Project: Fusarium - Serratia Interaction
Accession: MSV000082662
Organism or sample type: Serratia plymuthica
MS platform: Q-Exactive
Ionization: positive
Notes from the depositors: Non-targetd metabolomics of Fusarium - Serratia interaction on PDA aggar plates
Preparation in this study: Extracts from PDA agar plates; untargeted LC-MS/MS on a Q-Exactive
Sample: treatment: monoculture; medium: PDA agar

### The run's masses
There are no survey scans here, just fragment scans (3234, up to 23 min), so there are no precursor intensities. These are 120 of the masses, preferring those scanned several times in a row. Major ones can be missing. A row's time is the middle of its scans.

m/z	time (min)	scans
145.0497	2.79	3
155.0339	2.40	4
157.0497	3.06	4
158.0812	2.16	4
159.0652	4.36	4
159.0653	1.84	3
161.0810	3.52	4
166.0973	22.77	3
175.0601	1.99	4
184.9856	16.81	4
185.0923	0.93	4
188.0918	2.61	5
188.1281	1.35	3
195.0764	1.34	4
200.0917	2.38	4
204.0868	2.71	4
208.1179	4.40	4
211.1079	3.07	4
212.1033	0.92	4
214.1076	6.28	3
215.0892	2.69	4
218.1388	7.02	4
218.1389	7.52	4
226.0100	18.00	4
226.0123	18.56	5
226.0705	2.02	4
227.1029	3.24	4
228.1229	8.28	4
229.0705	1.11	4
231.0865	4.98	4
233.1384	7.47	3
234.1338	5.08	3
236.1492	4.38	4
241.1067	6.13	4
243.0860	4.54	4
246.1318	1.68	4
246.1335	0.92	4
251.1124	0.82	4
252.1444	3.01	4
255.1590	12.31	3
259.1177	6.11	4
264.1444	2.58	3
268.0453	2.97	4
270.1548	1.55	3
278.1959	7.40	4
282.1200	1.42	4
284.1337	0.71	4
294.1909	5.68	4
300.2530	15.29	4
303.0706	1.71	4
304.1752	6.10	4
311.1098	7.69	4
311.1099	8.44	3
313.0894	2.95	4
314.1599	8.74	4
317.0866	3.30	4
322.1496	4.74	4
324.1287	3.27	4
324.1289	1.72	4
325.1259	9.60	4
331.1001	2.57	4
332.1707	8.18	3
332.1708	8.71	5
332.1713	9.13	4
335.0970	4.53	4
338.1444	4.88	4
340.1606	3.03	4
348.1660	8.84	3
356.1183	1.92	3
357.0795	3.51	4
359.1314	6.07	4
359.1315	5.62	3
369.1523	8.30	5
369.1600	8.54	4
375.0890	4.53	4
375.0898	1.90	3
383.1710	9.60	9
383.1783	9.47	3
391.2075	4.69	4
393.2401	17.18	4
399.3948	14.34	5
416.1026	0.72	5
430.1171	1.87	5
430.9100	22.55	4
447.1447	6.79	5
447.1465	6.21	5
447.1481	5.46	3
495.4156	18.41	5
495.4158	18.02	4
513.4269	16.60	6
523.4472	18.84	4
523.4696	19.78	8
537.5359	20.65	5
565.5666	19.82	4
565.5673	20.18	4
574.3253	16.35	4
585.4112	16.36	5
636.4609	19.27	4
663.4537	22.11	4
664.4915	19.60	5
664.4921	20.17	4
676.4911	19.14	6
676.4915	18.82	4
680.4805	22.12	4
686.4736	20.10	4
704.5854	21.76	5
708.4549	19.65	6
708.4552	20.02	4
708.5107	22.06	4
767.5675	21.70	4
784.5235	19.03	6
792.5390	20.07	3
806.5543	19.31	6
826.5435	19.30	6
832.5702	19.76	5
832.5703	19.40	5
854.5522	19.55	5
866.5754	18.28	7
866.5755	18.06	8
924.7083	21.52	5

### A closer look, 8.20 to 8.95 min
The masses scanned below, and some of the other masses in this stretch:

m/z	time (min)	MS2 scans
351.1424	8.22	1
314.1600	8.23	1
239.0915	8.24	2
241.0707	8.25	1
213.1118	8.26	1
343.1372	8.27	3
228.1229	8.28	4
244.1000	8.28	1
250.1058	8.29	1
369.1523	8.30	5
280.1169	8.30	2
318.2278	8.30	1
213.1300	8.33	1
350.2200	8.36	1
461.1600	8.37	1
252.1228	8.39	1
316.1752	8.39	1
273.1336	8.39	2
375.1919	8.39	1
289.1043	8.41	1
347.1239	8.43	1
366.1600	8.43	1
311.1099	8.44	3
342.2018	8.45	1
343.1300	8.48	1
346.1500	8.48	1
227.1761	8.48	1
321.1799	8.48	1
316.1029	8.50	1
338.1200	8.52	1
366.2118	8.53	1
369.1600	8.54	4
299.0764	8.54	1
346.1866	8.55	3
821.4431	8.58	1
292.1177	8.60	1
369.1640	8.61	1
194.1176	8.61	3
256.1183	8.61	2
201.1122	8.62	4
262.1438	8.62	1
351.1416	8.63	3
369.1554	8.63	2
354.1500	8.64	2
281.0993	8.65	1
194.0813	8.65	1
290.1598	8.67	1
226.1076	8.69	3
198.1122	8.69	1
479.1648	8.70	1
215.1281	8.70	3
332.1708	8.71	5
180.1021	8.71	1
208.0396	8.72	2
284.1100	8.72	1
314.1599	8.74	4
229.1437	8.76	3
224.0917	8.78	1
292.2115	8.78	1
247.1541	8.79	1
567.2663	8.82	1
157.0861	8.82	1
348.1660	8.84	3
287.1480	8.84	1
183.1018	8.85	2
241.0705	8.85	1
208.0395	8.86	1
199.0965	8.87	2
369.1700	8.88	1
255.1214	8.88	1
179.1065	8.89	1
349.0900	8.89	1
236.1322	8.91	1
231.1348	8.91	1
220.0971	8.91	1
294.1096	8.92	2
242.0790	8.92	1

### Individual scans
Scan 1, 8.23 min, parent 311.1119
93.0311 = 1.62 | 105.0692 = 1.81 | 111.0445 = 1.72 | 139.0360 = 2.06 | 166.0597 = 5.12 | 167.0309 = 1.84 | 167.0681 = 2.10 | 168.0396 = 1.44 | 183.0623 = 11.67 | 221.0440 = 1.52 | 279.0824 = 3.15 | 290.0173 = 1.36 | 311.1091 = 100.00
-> Ion formula probably C13H20NaO7+. May be an in-source fragment.
Fragment ions: m/z 93.0311 C4H6NaO+; m/z 105.0692 C8H9+; m/z 111.0445 C6H7O2+; m/z 139.0360 C5H8NaO3+; m/z 167.0309 C6H8NaO4+; m/z 167.0681 C7H12NaO3+; m/z 183.0623 C7H12NaO4+; m/z 279.0824 C12H16NaO6+; m/z 311.1091 precursor

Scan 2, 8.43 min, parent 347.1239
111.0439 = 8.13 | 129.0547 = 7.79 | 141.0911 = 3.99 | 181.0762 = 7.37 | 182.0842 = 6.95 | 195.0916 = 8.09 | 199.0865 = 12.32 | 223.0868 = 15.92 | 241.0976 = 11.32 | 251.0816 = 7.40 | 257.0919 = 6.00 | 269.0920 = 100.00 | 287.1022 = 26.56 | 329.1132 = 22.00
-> Ion C17H19N2O6+, likely [M+H]+ of C17H18N2O6; structure open.
Chance of each structure for C17H18N2O6 [M+H]+: 0.12 COC(=O)C(O)C(O)c1cc2c([nH]c3ccccc32)c(C(O)CO)n1 (in silico); 0.88 none of these
Fragment ions: m/z 111.0439 C6H7O2+; m/z 129.0547 C6H9O3+; m/z 181.0762 C12H9N2+; m/z 195.0916 C13H11N2+; m/z 199.0865 C12H11N2O+; m/z 223.0868 C14H11N2O+; m/z 241.0976 C14H13N2O2+; m/z 251.0816 C15H11N2O2+; m/z 257.0919 C14H13N2O3+; m/z 269.0920 C15H13N2O3+; m/z 287.1022 C15H15N2O4+; m/z 329.1132 C17H17N2O5+

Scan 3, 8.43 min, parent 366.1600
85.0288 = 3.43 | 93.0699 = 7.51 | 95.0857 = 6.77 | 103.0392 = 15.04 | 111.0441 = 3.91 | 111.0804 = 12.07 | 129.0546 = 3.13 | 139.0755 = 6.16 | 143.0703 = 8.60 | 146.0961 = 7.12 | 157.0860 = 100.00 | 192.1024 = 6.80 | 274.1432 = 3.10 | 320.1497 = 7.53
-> Small ions: 157.0860 C8H13O3+, 146.0961 C10H12N+, 103.0392 C4H7O3+, 95.0857 C7H11+, 93.0699 C7H9+. Formula: undetermined. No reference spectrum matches.

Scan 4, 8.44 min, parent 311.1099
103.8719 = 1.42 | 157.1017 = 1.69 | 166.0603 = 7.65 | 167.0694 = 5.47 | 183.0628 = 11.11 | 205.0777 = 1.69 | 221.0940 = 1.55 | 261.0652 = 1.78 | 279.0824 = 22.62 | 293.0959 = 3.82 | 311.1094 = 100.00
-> The ion is C13H20NaO7+. Another ion of the same compound would help confirm this.

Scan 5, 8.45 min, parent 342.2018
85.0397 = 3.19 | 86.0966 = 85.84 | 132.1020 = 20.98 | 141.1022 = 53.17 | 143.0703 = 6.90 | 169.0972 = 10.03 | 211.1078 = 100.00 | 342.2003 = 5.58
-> Ion formula probably C16H28N3O5+.
Fragment ions: m/z 86.0966 C5H12N+; m/z 132.1020 C6H14NO2+; m/z 141.1022 C7H13N2O+; m/z 143.0703 C7H11O3+; m/z 169.0972 C8H13N2O2+; m/z 211.1078 C10H15N2O3+; m/z 342.2003 precursor

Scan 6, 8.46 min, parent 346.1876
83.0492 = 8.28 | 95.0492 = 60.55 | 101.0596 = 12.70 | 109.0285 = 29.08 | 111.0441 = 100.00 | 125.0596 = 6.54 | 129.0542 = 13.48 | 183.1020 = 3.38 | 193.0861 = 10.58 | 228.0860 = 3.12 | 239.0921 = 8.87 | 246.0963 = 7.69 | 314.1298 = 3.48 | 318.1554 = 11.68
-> Ion C16H28NO7+, likely [M+NH4]+ of C16H24O7; structure open.
Fragment ions: m/z 83.0492 C5H7O+; m/z 95.0492 C6H7O+; m/z 101.0596 C5H9O2+; m/z 109.0285 C6H5O2+; m/z 111.0441 C6H7O2+; m/z 125.0596 C7H9O2+; m/z 129.0542 C6H9O3+; m/z 246.0963 C10H16NO6+; m/z 318.1554 C14H24NO7+

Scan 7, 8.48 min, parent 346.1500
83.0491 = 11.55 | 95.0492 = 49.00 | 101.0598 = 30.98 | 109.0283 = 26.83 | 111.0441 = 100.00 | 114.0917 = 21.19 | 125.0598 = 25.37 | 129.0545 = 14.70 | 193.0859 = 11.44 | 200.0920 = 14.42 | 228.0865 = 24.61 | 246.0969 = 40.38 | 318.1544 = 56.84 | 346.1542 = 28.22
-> Ion formula probably C15H24NO8+.
Fragment ions: m/z 83.0491 C5H7O+; m/z 95.0492 C6H7O+; m/z 101.0598 C5H9O2+; m/z 109.0283 C6H5O2+; m/z 111.0441 C6H7O2+; m/z 114.0917 C6H12NO+; m/z 125.0598 C7H9O2+; m/z 129.0545 C6H9O3+; m/z 193.0859 C11H13O3+; m/z 200.0920 C9H14NO4+; m/z 228.0865 C10H14NO5+; m/z 246.0969 C10H16NO6+; m/z 318.1544 C14H24NO7+

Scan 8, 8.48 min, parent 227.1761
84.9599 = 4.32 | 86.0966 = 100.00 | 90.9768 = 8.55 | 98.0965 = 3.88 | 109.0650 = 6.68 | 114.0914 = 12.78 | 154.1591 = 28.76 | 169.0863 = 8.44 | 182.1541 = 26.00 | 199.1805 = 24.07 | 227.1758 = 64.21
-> Ion C12H23N2O2+, likely [M+H]+ of C12H22N2O2; structure open.
Chance of each structure for C12H22N2O2 [M+H]+: 0.51 Cyclo(L-leucyl-leucyl), CC(C)CC1NC(=O)C(CC(C)C)NC1=O; 0.04 Cyclo-(Leu-Ile), CCC(C)C1N=C(O)C(CC(C)C)N=C1O; 0.45 none of these
Fragment ions: m/z 86.0966 C5H12N+; m/z 109.0650 C7H9O+; m/z 114.0914 C6H12NO+; m/z 154.1591 C10H20N+; m/z 182.1541 C11H20NO+; m/z 199.1805 C11H23N2O+; m/z 227.1758 precursor

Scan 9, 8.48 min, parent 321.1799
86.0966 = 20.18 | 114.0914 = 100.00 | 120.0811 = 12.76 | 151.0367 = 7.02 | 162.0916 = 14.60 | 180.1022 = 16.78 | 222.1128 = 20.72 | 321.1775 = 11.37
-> Ion C17H25N2O4+, likely [M+H]+ of C17H24N2O4; structure open. Class: Carboxylic acids and derivatives.
Fragment ions: m/z 86.0966 C5H12N+; m/z 114.0914 C6H12NO+; m/z 120.0811 C8H10N+; m/z 162.0916 C10H12NO+; m/z 180.1022 C10H14NO2+; m/z 222.1128 C12H16NO3+; m/z 321.1775 precursor

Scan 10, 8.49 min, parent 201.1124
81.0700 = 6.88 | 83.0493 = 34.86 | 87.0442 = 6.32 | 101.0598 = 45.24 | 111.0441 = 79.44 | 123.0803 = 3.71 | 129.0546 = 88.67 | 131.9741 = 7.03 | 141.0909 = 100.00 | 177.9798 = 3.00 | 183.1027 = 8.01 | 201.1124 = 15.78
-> The ion is C10H17O4+.
Fragment ions: m/z 81.0700 C6H9+; m/z 83.0493 C5H7O+; m/z 87.0442 C4H7O2+; m/z 101.0598 C5H9O2+; m/z 111.0441 C6H7O2+; m/z 129.0546 C6H9O3+; m/z 141.0909 C8H13O2+; m/z 201.1124 precursor

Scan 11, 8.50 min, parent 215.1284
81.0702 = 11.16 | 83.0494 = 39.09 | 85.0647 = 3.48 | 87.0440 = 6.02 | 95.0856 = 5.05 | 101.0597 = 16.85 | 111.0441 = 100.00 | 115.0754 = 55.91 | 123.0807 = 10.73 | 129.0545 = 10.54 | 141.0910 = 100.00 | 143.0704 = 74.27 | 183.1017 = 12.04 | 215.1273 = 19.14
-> The ion is C11H19O4+.
Fragment ions: m/z 81.0702 C6H9+; m/z 83.0494 C5H7O+; m/z 87.0440 C4H7O2+; m/z 95.0856 C7H11+; m/z 101.0597 C5H9O2+; m/z 111.0441 C6H7O2+; m/z 115.0754 C6H11O2+; m/z 123.0807 C8H11O+; m/z 129.0545 C6H9O3+; m/z 141.0910 C8H13O2+; m/z 143.0704 C7H11O3+; m/z 183.1017 C10H15O3+; m/z 215.1273 precursor

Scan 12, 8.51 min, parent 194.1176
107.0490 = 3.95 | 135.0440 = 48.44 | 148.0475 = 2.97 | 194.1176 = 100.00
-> The ion is C11H16NO2+.
Fragment ions: m/z 107.0490 C7H7O+; m/z 135.0440 C8H7O2+; m/z 194.1176 precursor

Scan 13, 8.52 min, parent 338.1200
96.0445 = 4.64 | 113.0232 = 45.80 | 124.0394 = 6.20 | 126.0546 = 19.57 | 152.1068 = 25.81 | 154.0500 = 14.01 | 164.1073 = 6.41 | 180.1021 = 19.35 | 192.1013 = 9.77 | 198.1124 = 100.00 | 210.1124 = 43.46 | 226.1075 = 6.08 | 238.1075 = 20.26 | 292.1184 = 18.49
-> Small ions: 164.1073 C10H14NO+, 154.0500 C7H8NO3+, 124.0394 C6H6NO2+, 113.0232 C5H5O3+. Ranked ion formulas (unconfirmed): C14H21NNaO7+ 0.15. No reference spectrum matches.

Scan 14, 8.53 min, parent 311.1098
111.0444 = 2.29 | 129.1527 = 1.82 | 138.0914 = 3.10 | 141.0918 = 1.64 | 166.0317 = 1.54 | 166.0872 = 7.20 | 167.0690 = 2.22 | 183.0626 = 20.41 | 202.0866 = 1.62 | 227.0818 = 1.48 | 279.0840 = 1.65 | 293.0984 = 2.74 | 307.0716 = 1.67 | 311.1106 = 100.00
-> Ion formula probably C13H20NaO7+. A better scan would help confirm this.
Fragment ions: m/z 111.0444 C6H7O2+; m/z 141.0918 C8H13O2+; m/z 183.0626 C7H12NaO4+; m/z 279.0840 C12H16NaO6+; m/z 293.0984 C13H18NaO6+; m/z 311.1106 precursor

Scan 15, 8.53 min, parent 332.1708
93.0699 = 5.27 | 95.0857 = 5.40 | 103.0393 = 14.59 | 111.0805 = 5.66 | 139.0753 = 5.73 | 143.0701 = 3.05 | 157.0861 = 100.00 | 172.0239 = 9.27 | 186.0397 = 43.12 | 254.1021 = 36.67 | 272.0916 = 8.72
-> Ion C15H26NO7+, likely [M+H]+ of C15H25NO7; structure open.
Fragment ions: m/z 93.0699 C7H9+; m/z 95.0857 C7H11+; m/z 103.0393 C4H7O3+; m/z 111.0805 C7H11O+; m/z 139.0753 C8H11O2+; m/z 157.0861 C8H13O3+; m/z 172.0239 C6H6NO5+; m/z 186.0397 C7H8NO5+; m/z 254.1021 C12H16NO5+

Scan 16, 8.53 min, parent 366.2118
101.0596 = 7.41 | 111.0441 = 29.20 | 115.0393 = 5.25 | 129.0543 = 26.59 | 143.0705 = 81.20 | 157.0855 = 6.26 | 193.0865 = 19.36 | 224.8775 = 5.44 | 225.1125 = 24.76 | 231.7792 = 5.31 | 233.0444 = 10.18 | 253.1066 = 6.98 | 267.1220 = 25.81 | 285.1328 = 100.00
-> Ranked ion formulas (unconfirmed): C16H32NO8+ 0.66. Top candidate: [M+NH4]+ of C16H28O8. Assuming C16H32NO8+: peaks explained: 285.1328 C14H21O6+, 267.1220 C14H19O5+, 253.1066 C13H17O5+, 193.0865 C11H13O3+, 157.0855 C8H13O3+, 143.0705 C7H11O3+, 129.0543 C6H9O3+, 115.0393 C5H7O3+, 111.0441 C6H7O2+, 101.0596 C5H9O2+. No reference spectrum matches.

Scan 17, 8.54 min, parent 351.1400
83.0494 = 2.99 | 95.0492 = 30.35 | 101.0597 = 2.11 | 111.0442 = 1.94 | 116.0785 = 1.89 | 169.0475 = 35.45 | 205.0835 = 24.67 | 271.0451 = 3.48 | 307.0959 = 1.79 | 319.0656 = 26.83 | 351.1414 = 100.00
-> Comes out with scan 6, and the two masses fit one molecule, C16H24O7, as [M+NH4]+ there and [M+Na]+ here. The ion is then C16H24NaO7+.
Fragment ions: m/z 83.0494 C5H7O+; m/z 95.0492 C6H7O+; m/z 101.0597 C5H9O2+; m/z 111.0442 C6H7O2+; m/z 169.0475 C6H10NaO4+; m/z 205.0835 C10H14NaO3+; m/z 351.1414 precursor

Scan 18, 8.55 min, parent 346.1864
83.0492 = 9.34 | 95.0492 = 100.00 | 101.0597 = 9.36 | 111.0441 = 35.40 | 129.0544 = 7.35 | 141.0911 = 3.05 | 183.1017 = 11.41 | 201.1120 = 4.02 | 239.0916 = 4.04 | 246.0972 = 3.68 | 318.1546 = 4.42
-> Ion C16H28NO7+, likely [M+NH4]+ of C16H24O7; structure open.
Fragment ions: m/z 83.0492 C5H7O+; m/z 95.0492 C6H7O+; m/z 101.0597 C5H9O2+; m/z 111.0441 C6H7O2+; m/z 129.0544 C6H9O3+; m/z 183.1017 C10H15O3+; m/z 201.1120 C10H17O4+; m/z 318.1546 C14H24NO7+

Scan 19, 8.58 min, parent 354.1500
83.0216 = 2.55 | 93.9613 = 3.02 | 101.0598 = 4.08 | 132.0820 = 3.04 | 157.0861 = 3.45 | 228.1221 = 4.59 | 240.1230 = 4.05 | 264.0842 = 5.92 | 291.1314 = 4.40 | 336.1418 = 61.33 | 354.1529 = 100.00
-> Small ions: 157.0861 C8H13O3+, 101.0598 C5H9O2+. Formula: undetermined. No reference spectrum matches.

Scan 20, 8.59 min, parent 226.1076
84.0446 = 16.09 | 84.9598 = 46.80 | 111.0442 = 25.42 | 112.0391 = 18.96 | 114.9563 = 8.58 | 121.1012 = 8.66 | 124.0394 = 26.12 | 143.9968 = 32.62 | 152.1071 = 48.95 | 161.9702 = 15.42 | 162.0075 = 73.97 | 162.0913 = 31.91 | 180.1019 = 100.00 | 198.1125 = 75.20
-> Ion C11H16NO4+, likely [M+H]+ of C11H15NO4; structure open. Class: Carboxylic acids and derivatives.
Chance of each structure for C11H15NO4 [M+H]+: 0.15 CC(C)CC(C(=O)O)N(C=O)c1ccco1 (in silico); 0.85 none of these
Fragment ions: m/z 84.0446 C4H6NO+; m/z 111.0442 C6H7O2+; m/z 112.0391 C5H6NO2+; m/z 121.1012 C9H13+; m/z 124.0394 C6H6NO2+; m/z 152.1071 C9H14NO+; m/z 162.0913 C10H12NO+; m/z 180.1019 C10H14NO2+; m/z 198.1125 C10H16NO3+

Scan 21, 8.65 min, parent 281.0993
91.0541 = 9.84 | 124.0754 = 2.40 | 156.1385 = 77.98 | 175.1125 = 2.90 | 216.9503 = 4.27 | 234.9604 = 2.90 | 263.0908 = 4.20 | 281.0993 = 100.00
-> Ranked ion formulas (unconfirmed): C10H21N2O3S2+ 0.63. Top candidate: [M+H]+ of C10H20N2O3S2. Assuming C10H21N2O3S2+: peaks explained: 156.1385 C9H18NO+, 91.0541 C7H7+. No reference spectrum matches.

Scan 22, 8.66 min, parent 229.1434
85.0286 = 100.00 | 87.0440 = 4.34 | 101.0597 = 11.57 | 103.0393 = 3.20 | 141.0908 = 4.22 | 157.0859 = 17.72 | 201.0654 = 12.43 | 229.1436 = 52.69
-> The ion is C12H21O4+. A better scan would help confirm this.
Fragment ions: m/z 85.0286 C4H5O2+; m/z 87.0440 C4H7O2+; m/z 101.0597 C5H9O2+; m/z 141.0908 C8H13O2+; m/z 157.0859 C8H13O3+; m/z 229.1436 precursor

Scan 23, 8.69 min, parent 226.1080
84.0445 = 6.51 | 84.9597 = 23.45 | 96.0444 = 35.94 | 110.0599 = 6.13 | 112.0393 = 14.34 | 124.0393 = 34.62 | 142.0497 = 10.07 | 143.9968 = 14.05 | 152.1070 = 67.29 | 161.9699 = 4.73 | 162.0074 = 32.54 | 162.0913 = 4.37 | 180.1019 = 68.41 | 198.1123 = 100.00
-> Ion C11H16NO4+, likely [M+H]+ of C11H15NO4; structure open. Class: Carboxylic acids and derivatives.
Chance of each structure for C11H15NO4 [M+H]+: 0.15 CC(C)CC(C(=O)O)N(C=O)c1ccco1 (in silico); 0.85 none of these
Fragment ions: m/z 84.0445 C4H6NO+; m/z 96.0444 C5H6NO+; m/z 110.0599 C6H8NO+; m/z 112.0393 C5H6NO2+; m/z 124.0393 C6H6NO2+; m/z 142.0497 C6H8NO3+; m/z 152.1070 C9H14NO+; m/z 162.0913 C10H12NO+; m/z 180.1019 C10H14NO2+; m/z 198.1123 C10H16NO3+

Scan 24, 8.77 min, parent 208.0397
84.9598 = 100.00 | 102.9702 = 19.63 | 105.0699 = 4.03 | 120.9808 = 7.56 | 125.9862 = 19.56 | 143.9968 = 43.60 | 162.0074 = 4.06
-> Likely calcium adduct ion: CaC7H10N3O2+.

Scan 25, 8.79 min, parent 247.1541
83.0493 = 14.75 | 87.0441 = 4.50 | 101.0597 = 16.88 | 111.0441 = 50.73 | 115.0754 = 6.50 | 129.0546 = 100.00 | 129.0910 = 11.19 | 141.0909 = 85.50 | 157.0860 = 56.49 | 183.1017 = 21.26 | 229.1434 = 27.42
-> Ion C12H23O5+, likely [M+H]+ of C12H22O5; structure open. Class: Fatty Acyls.
Fragment ions: m/z 83.0493 C5H7O+; m/z 87.0441 C4H7O2+; m/z 101.0597 C5H9O2+; m/z 111.0441 C6H7O2+; m/z 115.0754 C6H11O2+; m/z 129.0546 C6H9O3+; m/z 129.0910 C7H13O2+; m/z 141.0909 C8H13O2+; m/z 157.0860 C8H13O3+; m/z 183.1017 C10H15O3+; m/z 229.1434 C12H21O4+

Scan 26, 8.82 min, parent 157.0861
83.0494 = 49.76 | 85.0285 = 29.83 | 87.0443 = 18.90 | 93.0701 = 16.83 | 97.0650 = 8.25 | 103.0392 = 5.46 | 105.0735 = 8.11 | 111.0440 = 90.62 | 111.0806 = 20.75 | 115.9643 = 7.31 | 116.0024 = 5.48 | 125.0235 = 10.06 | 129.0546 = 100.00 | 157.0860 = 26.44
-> The ion is C8H13O3+.
Fragment ions: m/z 83.0494 C5H7O+; m/z 85.0285 C4H5O2+; m/z 87.0443 C4H7O2+; m/z 93.0701 C7H9+; m/z 97.0650 C6H9O+; m/z 103.0392 C4H7O3+; m/z 111.0440 C6H7O2+; m/z 111.0806 C7H11O+; m/z 129.0546 C6H9O3+; m/z 157.0860 precursor

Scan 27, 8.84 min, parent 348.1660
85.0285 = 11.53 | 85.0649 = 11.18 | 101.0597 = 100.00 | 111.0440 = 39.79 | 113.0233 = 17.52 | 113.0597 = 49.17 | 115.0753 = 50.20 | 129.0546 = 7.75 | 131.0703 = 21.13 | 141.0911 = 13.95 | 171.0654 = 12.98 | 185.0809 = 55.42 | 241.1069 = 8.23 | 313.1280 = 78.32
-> Ion C15H26NO8+, likely [M+NH4]+ of C15H22O8; structure open.
Fragment ions: m/z 85.0285 C4H5O2+; m/z 85.0649 C5H9O+; m/z 101.0597 C5H9O2+; m/z 111.0440 C6H7O2+; m/z 113.0233 C5H5O3+; m/z 113.0597 C6H9O2+; m/z 115.0753 C6H11O2+; m/z 129.0546 C6H9O3+; m/z 131.0703 C6H11O3+; m/z 141.0911 C8H13O2+; m/z 171.0654 C8H11O4+; m/z 185.0809 C9H13O4+; m/z 241.1069 C12H17O5+; m/z 313.1280 C15H21O7+

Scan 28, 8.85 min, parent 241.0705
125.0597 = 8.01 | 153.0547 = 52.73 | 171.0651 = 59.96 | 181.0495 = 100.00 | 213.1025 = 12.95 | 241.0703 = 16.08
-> Ion C11H13O6+, likely [M+H]+ of C11H12O6; structure open.
Fragment ions: m/z 125.0597 C7H9O2+; m/z 153.0547 C8H9O3+; m/z 171.0651 C8H11O4+; m/z 181.0495 C9H9O4+; m/z 241.0703 precursor

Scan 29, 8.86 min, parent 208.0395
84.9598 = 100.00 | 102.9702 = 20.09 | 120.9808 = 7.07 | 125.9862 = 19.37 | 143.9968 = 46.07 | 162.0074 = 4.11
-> Likely calcium adduct ion: CaC7H10N3O2+.

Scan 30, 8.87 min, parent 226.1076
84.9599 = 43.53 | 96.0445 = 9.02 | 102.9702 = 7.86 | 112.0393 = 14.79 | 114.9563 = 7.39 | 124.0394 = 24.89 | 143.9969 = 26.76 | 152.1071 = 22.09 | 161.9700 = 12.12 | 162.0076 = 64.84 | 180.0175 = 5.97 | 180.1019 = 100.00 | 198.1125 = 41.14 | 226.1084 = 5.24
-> Ion C11H16NO4+, likely [M+H]+ of C11H15NO4; structure open. Class: Carboxylic acids and derivatives.
Chance of each structure for C11H15NO4 [M+H]+: 0.15 CC(C)CC(C(=O)O)N(C=O)c1ccco1 (in silico); 0.85 none of these
Fragment ions: m/z 96.0445 C5H6NO+; m/z 112.0393 C5H6NO2+; m/z 124.0394 C6H6NO2+; m/z 152.1071 C9H14NO+; m/z 180.1019 C10H14NO2+; m/z 198.1125 C10H16NO3+; m/z 226.1084 precursor

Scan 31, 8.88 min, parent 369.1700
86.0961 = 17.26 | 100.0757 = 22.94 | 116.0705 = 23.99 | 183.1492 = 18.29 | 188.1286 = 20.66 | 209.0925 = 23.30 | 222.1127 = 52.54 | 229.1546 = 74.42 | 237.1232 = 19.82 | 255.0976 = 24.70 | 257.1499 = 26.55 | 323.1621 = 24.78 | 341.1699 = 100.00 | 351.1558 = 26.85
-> Small ions: 116.0705 C5H10NO2+, 86.0961 C5H12N+. Commonly read as 86.0961 (leucine or isoleucine immonium), though other structures fit. Formula: undetermined. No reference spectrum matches.

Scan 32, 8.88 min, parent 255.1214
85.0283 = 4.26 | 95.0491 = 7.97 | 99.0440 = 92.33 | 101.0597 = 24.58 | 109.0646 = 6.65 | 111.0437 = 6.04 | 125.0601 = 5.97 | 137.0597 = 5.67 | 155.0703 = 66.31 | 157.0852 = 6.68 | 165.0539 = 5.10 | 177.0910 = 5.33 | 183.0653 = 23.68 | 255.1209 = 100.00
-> Small ions: 125.0601 C7H9O2+. Ranked ion formulas (unconfirmed): C13H19O5+ 0.48. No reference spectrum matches.

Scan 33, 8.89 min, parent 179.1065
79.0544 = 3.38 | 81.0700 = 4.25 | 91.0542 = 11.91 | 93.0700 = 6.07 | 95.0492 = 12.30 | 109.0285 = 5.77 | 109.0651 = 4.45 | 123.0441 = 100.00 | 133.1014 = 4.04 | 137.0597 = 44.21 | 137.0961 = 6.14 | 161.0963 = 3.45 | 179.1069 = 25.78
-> The ion is C11H15O2+.
Fragment ions: m/z 81.0700 C6H9+; m/z 91.0542 C7H7+; m/z 93.0700 C7H9+; m/z 95.0492 C6H7O+; m/z 109.0285 C6H5O2+; m/z 109.0651 C7H9O+; m/z 123.0441 C7H7O2+; m/z 133.1014 C10H13+; m/z 137.0597 C8H9O2+; m/z 137.0961 C9H13O+; m/z 179.1069 precursor

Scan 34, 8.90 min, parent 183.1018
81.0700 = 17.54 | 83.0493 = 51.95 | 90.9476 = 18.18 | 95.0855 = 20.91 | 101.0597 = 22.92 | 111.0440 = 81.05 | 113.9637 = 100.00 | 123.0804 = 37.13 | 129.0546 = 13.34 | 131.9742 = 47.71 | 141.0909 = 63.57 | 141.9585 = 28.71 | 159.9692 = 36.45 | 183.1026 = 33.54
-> The ion is C10H15O3+.
Fragment ions: m/z 81.0700 C6H9+; m/z 83.0493 C5H7O+; m/z 95.0855 C7H11+; m/z 101.0597 C5H9O2+; m/z 111.0440 C6H7O2+; m/z 123.0804 C8H11O+; m/z 129.0546 C6H9O3+; m/z 141.0909 C8H13O2+; m/z 183.1026 precursor

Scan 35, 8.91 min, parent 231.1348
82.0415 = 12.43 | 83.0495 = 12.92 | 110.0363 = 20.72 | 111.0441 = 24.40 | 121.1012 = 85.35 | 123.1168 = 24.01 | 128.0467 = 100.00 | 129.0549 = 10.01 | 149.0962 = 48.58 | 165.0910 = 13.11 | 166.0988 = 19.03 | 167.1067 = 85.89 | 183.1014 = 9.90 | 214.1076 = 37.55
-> Ion C10H19N2O4+, likely [M+NH4]+ of C10H15NO4; structure open.
Fragment ions: m/z 83.0495 C5H7O+; m/z 110.0363 C6H6O2+•; m/z 111.0441 C6H7O2+; m/z 121.1012 C9H13+; m/z 123.1168 C9H15+; m/z 129.0549 C6H9O3+; m/z 214.1076 C10H16NO4+

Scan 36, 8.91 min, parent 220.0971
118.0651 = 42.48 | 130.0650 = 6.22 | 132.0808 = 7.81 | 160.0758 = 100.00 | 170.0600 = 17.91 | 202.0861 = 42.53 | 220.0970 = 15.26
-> The ion is C12H14NO3+. Class: Indoles and derivatives.
Fragment ions: m/z 118.0651 C8H8N+; m/z 130.0650 C9H8N+; m/z 132.0808 C9H10N+; m/z 160.0758 C10H10NO+; m/z 170.0600 C11H8NO+; m/z 202.0861 C12H12NO2+; m/z 220.0970 precursor

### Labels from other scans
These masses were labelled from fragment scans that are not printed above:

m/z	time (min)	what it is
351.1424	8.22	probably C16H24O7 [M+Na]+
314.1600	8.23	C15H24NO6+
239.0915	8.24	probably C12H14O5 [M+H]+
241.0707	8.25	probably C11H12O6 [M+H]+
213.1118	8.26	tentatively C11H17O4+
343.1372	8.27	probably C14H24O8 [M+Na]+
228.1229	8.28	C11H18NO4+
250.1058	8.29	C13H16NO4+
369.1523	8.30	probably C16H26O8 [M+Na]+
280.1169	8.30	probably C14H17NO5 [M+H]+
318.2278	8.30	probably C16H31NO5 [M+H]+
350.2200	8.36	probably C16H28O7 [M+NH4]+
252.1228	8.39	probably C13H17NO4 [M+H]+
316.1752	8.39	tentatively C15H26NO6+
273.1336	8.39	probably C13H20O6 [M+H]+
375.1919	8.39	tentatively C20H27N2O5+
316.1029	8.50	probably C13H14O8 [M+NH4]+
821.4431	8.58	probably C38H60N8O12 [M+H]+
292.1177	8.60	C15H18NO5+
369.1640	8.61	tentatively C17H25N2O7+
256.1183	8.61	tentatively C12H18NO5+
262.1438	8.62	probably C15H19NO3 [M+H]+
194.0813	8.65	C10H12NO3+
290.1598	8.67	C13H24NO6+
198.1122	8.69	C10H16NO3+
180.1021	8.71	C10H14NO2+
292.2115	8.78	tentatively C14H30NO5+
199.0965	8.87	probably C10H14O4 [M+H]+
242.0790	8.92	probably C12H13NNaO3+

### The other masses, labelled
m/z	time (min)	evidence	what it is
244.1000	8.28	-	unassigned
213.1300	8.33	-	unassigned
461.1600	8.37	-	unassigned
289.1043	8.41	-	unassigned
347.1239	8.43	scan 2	probably C17H18N2O6 [M+H]+
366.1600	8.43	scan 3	unassigned
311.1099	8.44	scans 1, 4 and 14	tentatively C13H20NaO7+
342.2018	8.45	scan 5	tentatively C16H28N3O5+
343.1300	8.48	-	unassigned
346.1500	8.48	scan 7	tentatively C15H24NO8+
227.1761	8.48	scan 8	probably C12H22N2O2 [M+H]+
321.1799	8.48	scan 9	probably C17H24N2O4 [M+H]+
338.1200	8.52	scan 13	unassigned
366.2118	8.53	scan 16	unassigned
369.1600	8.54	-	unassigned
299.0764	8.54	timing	probably [M+H]+ of the molecule that gives 316.1029 (C13H14O8)
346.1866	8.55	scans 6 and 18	probably C16H24O7 [M+NH4]+
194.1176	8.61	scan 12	C11H16NO2+
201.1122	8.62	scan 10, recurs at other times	C10H17O4+ (perhaps background, or a peak's tail)
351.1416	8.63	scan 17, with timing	probably [M+Na]+ of the molecule that gives 346.1866 (C16H24O7)
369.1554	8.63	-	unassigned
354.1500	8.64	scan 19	unassigned
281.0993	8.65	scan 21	unassigned
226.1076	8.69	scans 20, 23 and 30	probably C11H15NO4 [M+H]+
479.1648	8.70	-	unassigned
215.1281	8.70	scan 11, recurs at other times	C11H19O4+ (perhaps background, or a peak's tail)
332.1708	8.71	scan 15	probably C15H25NO7 [M+H]+
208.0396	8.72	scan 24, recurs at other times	probably a calcium adduct ion (perhaps background, or a peak's tail)
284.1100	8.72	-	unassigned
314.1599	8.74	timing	probably [M+H-H2O]+ of the molecule that gives 332.1708 (C15H25NO7)
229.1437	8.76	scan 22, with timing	probably [M+H-H2O]+ of the molecule that gives 247.1541 (C12H22O5)
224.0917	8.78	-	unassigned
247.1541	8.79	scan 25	probably C12H22O5 [M+H]+
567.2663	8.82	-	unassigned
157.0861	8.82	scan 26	C8H13O3+
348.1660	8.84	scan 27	probably C15H22O8 [M+NH4]+
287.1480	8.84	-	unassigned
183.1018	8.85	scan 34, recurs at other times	C10H15O3+ (perhaps background, or a peak's tail)
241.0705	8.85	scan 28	probably C11H12O6 [M+H]+
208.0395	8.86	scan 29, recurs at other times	probably a calcium adduct ion (perhaps background, or a peak's tail)
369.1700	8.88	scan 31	unassigned
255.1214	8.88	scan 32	unassigned
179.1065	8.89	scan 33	C11H15O2+
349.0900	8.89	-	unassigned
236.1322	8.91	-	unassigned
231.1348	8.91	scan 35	probably C10H15NO4 [M+NH4]+
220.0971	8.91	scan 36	C12H14NO3+
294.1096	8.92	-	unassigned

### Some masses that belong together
- At 8.50 min, 2 masses probably come from one molecule, C13H14O8: 316.1029 [M+NH4]+ and 299.0764 [M+H]+.
- At 8.55 min, 2 masses probably come from one molecule, C16H24O7: 346.1866 [M+NH4]+ and 351.1416 [M+Na]+.
- At 8.71 min, 2 masses probably come from one molecule, C15H25NO7: 332.1708 [M+H]+ and 314.1599 [M+H-H2O]+.
- At 8.79 min, 2 masses probably come from one molecule, C12H22O5: 247.1541 [M+H]+ and 229.1437 [M+H-H2O]+.